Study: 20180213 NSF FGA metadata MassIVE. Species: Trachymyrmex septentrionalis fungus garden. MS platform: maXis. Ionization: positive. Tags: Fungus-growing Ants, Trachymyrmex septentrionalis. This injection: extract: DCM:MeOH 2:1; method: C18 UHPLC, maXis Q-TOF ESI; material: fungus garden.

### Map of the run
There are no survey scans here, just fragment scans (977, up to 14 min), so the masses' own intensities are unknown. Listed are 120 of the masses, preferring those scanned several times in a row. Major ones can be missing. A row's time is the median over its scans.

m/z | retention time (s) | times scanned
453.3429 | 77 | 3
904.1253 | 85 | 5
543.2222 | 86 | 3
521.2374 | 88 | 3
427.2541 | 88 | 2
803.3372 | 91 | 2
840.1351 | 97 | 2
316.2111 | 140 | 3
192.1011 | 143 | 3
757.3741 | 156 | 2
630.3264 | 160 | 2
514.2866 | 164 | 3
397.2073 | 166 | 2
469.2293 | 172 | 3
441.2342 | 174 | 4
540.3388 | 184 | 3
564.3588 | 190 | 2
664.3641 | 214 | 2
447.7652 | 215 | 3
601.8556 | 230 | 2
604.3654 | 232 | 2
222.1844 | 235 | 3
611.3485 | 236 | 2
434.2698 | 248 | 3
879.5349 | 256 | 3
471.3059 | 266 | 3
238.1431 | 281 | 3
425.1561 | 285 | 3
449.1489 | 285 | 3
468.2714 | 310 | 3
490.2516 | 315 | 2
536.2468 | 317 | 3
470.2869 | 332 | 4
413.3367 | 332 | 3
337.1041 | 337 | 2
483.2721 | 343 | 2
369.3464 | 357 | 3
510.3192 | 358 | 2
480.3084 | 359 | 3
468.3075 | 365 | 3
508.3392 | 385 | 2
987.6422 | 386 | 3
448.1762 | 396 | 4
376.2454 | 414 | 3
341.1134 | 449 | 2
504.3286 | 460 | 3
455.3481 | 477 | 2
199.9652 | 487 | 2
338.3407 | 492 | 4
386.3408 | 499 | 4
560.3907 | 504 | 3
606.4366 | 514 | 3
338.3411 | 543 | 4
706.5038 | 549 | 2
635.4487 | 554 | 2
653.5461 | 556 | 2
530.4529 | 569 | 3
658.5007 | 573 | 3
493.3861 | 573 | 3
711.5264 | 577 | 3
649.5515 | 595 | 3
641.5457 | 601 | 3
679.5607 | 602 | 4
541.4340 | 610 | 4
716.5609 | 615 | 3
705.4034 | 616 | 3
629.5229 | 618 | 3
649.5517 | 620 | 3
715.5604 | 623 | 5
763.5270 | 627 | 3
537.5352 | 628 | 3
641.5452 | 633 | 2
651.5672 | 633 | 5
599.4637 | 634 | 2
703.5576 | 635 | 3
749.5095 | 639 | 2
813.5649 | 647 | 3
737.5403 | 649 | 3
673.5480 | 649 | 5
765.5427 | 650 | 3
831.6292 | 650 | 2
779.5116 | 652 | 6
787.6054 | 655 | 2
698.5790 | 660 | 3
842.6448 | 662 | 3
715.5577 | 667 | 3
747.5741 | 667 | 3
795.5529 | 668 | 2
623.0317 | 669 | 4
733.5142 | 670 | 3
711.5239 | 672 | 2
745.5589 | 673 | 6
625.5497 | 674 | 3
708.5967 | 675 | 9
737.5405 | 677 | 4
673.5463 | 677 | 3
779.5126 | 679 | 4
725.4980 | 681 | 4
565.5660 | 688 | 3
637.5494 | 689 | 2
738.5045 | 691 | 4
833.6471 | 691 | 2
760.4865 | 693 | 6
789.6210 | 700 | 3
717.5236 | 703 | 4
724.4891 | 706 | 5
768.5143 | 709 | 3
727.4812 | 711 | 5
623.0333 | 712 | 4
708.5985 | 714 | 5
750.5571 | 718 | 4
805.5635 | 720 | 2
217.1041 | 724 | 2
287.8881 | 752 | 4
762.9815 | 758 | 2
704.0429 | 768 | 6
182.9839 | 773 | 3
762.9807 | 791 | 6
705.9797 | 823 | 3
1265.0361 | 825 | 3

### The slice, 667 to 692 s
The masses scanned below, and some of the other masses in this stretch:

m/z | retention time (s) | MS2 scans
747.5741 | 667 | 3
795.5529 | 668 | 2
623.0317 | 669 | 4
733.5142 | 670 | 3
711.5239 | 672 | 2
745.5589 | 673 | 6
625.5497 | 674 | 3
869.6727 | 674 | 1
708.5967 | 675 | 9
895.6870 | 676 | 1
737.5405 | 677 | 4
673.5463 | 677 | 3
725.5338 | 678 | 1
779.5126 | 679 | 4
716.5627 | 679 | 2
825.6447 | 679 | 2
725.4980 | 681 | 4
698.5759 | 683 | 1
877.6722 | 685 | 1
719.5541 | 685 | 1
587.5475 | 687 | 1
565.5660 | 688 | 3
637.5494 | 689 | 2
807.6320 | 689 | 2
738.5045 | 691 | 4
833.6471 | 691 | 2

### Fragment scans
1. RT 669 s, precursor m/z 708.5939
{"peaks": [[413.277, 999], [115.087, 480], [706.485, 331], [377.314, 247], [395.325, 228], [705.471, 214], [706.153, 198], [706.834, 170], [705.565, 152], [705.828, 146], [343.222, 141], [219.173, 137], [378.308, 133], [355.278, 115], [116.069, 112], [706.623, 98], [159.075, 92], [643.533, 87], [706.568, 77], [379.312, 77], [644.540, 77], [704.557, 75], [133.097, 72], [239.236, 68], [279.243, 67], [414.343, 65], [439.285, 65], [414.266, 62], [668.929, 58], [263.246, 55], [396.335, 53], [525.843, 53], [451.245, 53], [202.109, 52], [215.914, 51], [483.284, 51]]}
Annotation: Small ions: 116.069 C5H10NO2+, 115.087 C5H11N2O+.

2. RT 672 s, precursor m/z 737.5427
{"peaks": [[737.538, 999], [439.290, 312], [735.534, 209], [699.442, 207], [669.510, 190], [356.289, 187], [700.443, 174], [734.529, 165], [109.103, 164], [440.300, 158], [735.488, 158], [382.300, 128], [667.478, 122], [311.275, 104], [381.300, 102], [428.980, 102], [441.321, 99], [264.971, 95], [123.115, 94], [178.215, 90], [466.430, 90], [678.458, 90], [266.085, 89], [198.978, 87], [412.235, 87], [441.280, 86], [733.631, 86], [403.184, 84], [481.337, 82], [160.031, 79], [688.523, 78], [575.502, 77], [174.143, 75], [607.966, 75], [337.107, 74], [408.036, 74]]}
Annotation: Ion formula probably C38H78N2O9P+.

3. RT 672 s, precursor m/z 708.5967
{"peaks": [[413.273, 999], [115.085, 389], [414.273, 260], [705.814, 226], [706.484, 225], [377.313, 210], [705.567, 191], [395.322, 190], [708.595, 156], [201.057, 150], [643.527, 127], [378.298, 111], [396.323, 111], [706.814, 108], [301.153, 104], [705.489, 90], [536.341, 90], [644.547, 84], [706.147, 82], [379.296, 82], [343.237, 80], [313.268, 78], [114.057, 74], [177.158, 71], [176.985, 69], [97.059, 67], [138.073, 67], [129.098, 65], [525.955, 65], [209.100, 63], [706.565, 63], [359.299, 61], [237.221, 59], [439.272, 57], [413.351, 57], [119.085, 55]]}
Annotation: Small ions: 119.085 C9H11+, 115.085 C5H11N2O+.

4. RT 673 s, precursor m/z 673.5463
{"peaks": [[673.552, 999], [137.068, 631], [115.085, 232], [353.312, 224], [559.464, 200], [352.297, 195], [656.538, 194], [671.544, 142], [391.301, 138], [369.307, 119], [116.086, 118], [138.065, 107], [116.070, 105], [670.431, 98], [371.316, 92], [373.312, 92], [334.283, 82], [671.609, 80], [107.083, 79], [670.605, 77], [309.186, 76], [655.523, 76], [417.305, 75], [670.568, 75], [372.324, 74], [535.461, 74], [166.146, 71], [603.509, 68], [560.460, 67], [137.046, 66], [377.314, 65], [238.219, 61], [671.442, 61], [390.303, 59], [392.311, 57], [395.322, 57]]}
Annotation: Small ions: 116.070 C5H10NO2+, 115.085 C5H11N2O+.

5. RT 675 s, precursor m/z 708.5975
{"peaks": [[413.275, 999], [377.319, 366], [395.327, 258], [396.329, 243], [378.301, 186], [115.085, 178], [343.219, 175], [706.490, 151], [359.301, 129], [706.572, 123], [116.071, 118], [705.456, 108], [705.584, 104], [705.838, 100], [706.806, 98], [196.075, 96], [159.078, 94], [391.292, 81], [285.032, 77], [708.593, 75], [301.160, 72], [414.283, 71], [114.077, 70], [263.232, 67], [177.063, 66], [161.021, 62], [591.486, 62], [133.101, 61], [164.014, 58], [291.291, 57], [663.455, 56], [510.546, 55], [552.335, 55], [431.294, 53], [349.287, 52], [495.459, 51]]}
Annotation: Small ions: 133.101 C10H13+, 116.071 C5H10NO2+.

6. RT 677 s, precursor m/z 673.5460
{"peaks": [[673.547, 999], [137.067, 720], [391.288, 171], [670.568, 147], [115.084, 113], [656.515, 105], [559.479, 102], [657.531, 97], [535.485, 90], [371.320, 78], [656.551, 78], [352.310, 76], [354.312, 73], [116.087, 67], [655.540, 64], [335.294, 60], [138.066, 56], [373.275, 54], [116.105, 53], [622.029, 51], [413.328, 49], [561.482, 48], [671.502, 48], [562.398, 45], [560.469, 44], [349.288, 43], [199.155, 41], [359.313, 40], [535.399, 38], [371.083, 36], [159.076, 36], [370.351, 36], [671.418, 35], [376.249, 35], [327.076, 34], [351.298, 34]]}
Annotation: Likely formula C39H74N2O5 ([M+Na]+, ion C39H74N2NaO5+). Likely class: Carboxylic acids and derivatives. Another ion of the same compound would help confirm this.
Fragment ions: 137.067 C5H10N2NaO+; 159.076 C6H11N2O3+; 359.313 C21H43O4+; 413.328 C24H45O5+; 560.469 C35H62NO4+; 655.540 C39H72N2NaO4+ loss of H2O; 673.547 C39H74N2NaO5+ precursor

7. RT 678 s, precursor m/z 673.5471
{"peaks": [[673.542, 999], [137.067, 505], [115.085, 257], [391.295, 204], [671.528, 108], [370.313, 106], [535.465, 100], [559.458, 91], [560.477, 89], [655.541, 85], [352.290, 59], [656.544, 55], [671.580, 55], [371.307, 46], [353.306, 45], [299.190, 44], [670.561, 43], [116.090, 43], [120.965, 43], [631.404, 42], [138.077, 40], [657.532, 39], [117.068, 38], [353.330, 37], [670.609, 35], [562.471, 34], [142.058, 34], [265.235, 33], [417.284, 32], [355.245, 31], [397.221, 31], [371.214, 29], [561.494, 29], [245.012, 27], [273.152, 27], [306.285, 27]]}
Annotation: Likely formula C39H74N2O5 ([M+Na]+, ion C39H74N2NaO5+). Likely class: Carboxylic acids and derivatives. Another ion of the same compound would help confirm this.
Fragment ions: 138.077 C4H12NO4+; 655.541 C39H72N2NaO4+ loss of H2O; 673.542 C39H74N2NaO5+ precursor

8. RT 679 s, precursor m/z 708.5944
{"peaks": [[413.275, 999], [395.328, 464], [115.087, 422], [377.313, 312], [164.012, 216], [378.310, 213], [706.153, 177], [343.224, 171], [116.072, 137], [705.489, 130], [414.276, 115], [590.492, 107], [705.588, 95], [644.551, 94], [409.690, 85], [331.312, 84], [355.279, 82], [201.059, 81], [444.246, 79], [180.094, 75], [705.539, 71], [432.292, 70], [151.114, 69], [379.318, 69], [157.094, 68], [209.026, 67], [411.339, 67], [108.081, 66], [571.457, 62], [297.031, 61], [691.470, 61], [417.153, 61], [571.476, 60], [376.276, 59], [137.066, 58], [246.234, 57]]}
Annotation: Small ions: 115.087 C5H11N2O+, 108.081 C7H10N+.

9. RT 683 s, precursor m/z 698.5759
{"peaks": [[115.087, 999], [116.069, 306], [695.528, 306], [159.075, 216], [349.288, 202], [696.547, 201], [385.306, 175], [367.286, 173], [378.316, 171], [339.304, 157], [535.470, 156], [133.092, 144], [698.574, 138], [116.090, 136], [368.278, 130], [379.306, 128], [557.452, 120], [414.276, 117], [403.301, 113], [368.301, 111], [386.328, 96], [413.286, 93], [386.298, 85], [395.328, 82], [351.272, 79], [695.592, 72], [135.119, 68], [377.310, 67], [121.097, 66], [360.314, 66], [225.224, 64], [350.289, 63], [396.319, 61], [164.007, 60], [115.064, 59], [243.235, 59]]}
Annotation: Small ions: 116.069 C5H10NO2+, 115.087 C5H11N2O+.

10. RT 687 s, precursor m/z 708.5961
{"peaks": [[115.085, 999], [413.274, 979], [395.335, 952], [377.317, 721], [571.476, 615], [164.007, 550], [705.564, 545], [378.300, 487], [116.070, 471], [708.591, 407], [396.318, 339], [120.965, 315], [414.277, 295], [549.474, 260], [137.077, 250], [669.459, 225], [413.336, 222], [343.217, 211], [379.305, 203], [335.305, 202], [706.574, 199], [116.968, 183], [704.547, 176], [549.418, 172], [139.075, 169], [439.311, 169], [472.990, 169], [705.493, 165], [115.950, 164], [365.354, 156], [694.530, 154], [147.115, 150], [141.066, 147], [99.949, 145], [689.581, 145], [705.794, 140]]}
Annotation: Small ions: 116.070 C5H10NO2+, 115.085 C5H11N2O+.

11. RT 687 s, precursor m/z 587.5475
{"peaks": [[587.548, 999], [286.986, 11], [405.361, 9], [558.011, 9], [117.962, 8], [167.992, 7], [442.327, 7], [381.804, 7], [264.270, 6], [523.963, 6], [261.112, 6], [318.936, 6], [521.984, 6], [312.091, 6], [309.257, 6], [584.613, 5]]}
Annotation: Ion formula probably C36H72N2NaO2+. Another ion of the same compound would help confirm this.

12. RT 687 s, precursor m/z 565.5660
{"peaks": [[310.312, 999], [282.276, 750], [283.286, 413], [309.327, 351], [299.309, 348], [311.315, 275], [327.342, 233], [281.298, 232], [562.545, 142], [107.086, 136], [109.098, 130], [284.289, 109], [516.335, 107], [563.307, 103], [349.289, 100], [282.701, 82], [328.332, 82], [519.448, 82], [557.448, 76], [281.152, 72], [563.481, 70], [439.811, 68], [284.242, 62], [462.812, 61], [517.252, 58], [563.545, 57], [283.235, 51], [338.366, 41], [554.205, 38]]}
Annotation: Likely formula C36H72N2O2 ([M+H]+, ion C36H73N2O2+).
Fragment ions: 107.086 C8H11+; 282.276 C18H36NO+; 309.327 C20H41N2+; 310.312 C20H40NO+
Structure candidates for C36H72N2O2 [M+H]+, most likely first: 0.29 N-[2-(hexadecanoylamino)ethyl]octadecanamide, CCCCCCCCCCCCCCCCCC(=O)NCCNC(=O)CCCCCCCCCCCCCCC; 0.12 N-[4-(hexadecanoylamino)butyl]hexadecanamide, CCCCCCCCCCCCCCCC(=O)NCCCCNC(=O)CCCCCCCCCCCCCCC; 0.59 none of these

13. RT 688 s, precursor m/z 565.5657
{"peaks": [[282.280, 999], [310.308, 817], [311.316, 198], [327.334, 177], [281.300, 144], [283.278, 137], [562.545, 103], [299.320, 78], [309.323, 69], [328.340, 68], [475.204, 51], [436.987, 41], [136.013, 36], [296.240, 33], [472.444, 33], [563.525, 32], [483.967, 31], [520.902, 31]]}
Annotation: [M+H]+ of C36H72N2O2; probably N-[2-(hexadecanoylamino)ethyl]octadecanamide, CCCCCCCCCCCCCCCCCC(=O)NCCNC(=O)CCCCCCCCCCCCCCC or a near isomer.
Fragment ions: 282.280 C18H36NO+; 310.308 C20H40NO+; 327.334 C20H43N2O+

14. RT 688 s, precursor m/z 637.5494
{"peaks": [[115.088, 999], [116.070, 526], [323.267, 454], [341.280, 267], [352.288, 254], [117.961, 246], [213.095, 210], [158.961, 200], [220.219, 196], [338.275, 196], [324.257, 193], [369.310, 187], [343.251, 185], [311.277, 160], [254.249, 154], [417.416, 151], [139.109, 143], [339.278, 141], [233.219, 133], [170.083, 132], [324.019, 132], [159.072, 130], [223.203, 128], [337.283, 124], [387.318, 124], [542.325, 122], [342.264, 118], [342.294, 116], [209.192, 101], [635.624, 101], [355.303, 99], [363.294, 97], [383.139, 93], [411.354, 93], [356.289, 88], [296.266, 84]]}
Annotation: Ion formula probably C38H73N2O5+.

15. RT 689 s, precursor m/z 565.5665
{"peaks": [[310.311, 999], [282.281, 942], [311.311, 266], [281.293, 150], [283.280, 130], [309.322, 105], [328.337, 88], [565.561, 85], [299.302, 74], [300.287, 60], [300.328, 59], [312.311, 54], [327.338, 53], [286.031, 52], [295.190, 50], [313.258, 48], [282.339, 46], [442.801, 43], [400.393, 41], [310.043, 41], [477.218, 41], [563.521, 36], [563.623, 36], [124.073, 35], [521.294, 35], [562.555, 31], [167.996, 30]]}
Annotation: Tentatively N-[2-(hexadecanoylamino)ethyl]octadecanamide, CCCCCCCCCCCCCCCCCC(=O)NCCNC(=O)CCCCCCCCCCCCCCC or a related isomer (C36H72N2O2, [M+H]+). This scan alone may not settle the call.
Fragment ions: 281.293 C18H37N2+; 282.281 C18H36NO+; 300.287 C18H38NO2+; 310.311 C20H40NO+; 327.338 C20H43N2O+; 565.561 C36H73N2O2+ precursor

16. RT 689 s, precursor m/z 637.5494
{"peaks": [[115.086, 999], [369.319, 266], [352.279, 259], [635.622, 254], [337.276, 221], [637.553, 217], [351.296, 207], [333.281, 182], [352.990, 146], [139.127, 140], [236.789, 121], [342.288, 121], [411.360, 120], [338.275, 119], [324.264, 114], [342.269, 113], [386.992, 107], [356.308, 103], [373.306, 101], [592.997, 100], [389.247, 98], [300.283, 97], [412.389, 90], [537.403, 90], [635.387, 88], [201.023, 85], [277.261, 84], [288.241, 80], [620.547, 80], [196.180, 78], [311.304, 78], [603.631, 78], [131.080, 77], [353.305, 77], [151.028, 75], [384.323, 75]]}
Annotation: Small ions: 131.080 C5H11N2O2+, 115.086 C5H11N2O+.

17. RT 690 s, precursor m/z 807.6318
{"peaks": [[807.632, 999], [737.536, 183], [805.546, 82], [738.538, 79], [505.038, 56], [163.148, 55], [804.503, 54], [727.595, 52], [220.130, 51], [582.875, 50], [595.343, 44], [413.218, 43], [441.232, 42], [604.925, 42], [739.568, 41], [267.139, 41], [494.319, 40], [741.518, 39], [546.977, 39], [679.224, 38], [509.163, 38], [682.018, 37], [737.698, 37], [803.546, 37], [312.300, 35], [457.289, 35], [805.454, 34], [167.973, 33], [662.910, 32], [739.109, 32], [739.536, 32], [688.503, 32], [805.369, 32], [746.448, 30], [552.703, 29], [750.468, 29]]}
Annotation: Mass differences fit C5H8 to 739.568. Small ions: 163.148 C12H19+.

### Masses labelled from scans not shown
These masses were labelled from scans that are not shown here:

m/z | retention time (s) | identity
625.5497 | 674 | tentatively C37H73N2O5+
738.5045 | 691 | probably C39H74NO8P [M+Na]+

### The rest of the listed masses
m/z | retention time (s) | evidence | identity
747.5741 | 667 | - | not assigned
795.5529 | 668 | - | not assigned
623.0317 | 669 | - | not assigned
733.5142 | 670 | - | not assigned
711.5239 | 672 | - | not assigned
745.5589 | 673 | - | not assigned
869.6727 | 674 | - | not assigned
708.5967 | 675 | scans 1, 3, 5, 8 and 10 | not assigned
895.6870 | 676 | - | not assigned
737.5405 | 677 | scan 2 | tentatively C38H78N2O9P+
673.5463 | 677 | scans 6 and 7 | probably C39H74N2O5 [M+Na]+
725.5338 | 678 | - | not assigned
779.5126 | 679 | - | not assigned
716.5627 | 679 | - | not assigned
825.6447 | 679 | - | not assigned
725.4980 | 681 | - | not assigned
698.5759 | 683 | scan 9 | not assigned
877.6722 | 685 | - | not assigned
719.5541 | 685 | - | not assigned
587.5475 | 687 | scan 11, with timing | probably [M+Na]+ of the molecule that gives 565.5660 (likely N-[2-(hexadecanoylamino)ethyl]octadecanamide or an isomer), usually a lab contaminant
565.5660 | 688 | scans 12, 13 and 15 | likely N-[2-(hexadecanoylamino)ethyl]octadecanamide or an isomer, C36H72N2O2 [M+H]+, usually a lab contaminant
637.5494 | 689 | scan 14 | tentatively C38H73N2O5+
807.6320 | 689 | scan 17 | not assigned
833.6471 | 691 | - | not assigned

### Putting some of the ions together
- At 688 s, 2 masses probably come from one molecule, likely N-[2-(hexadecanoylamino)ethyl]octadecanamide or an isomer (C36H72N2O2), usually a lab contaminant: 565.5660 [M+H]+ and 587.5475 [M+Na]+.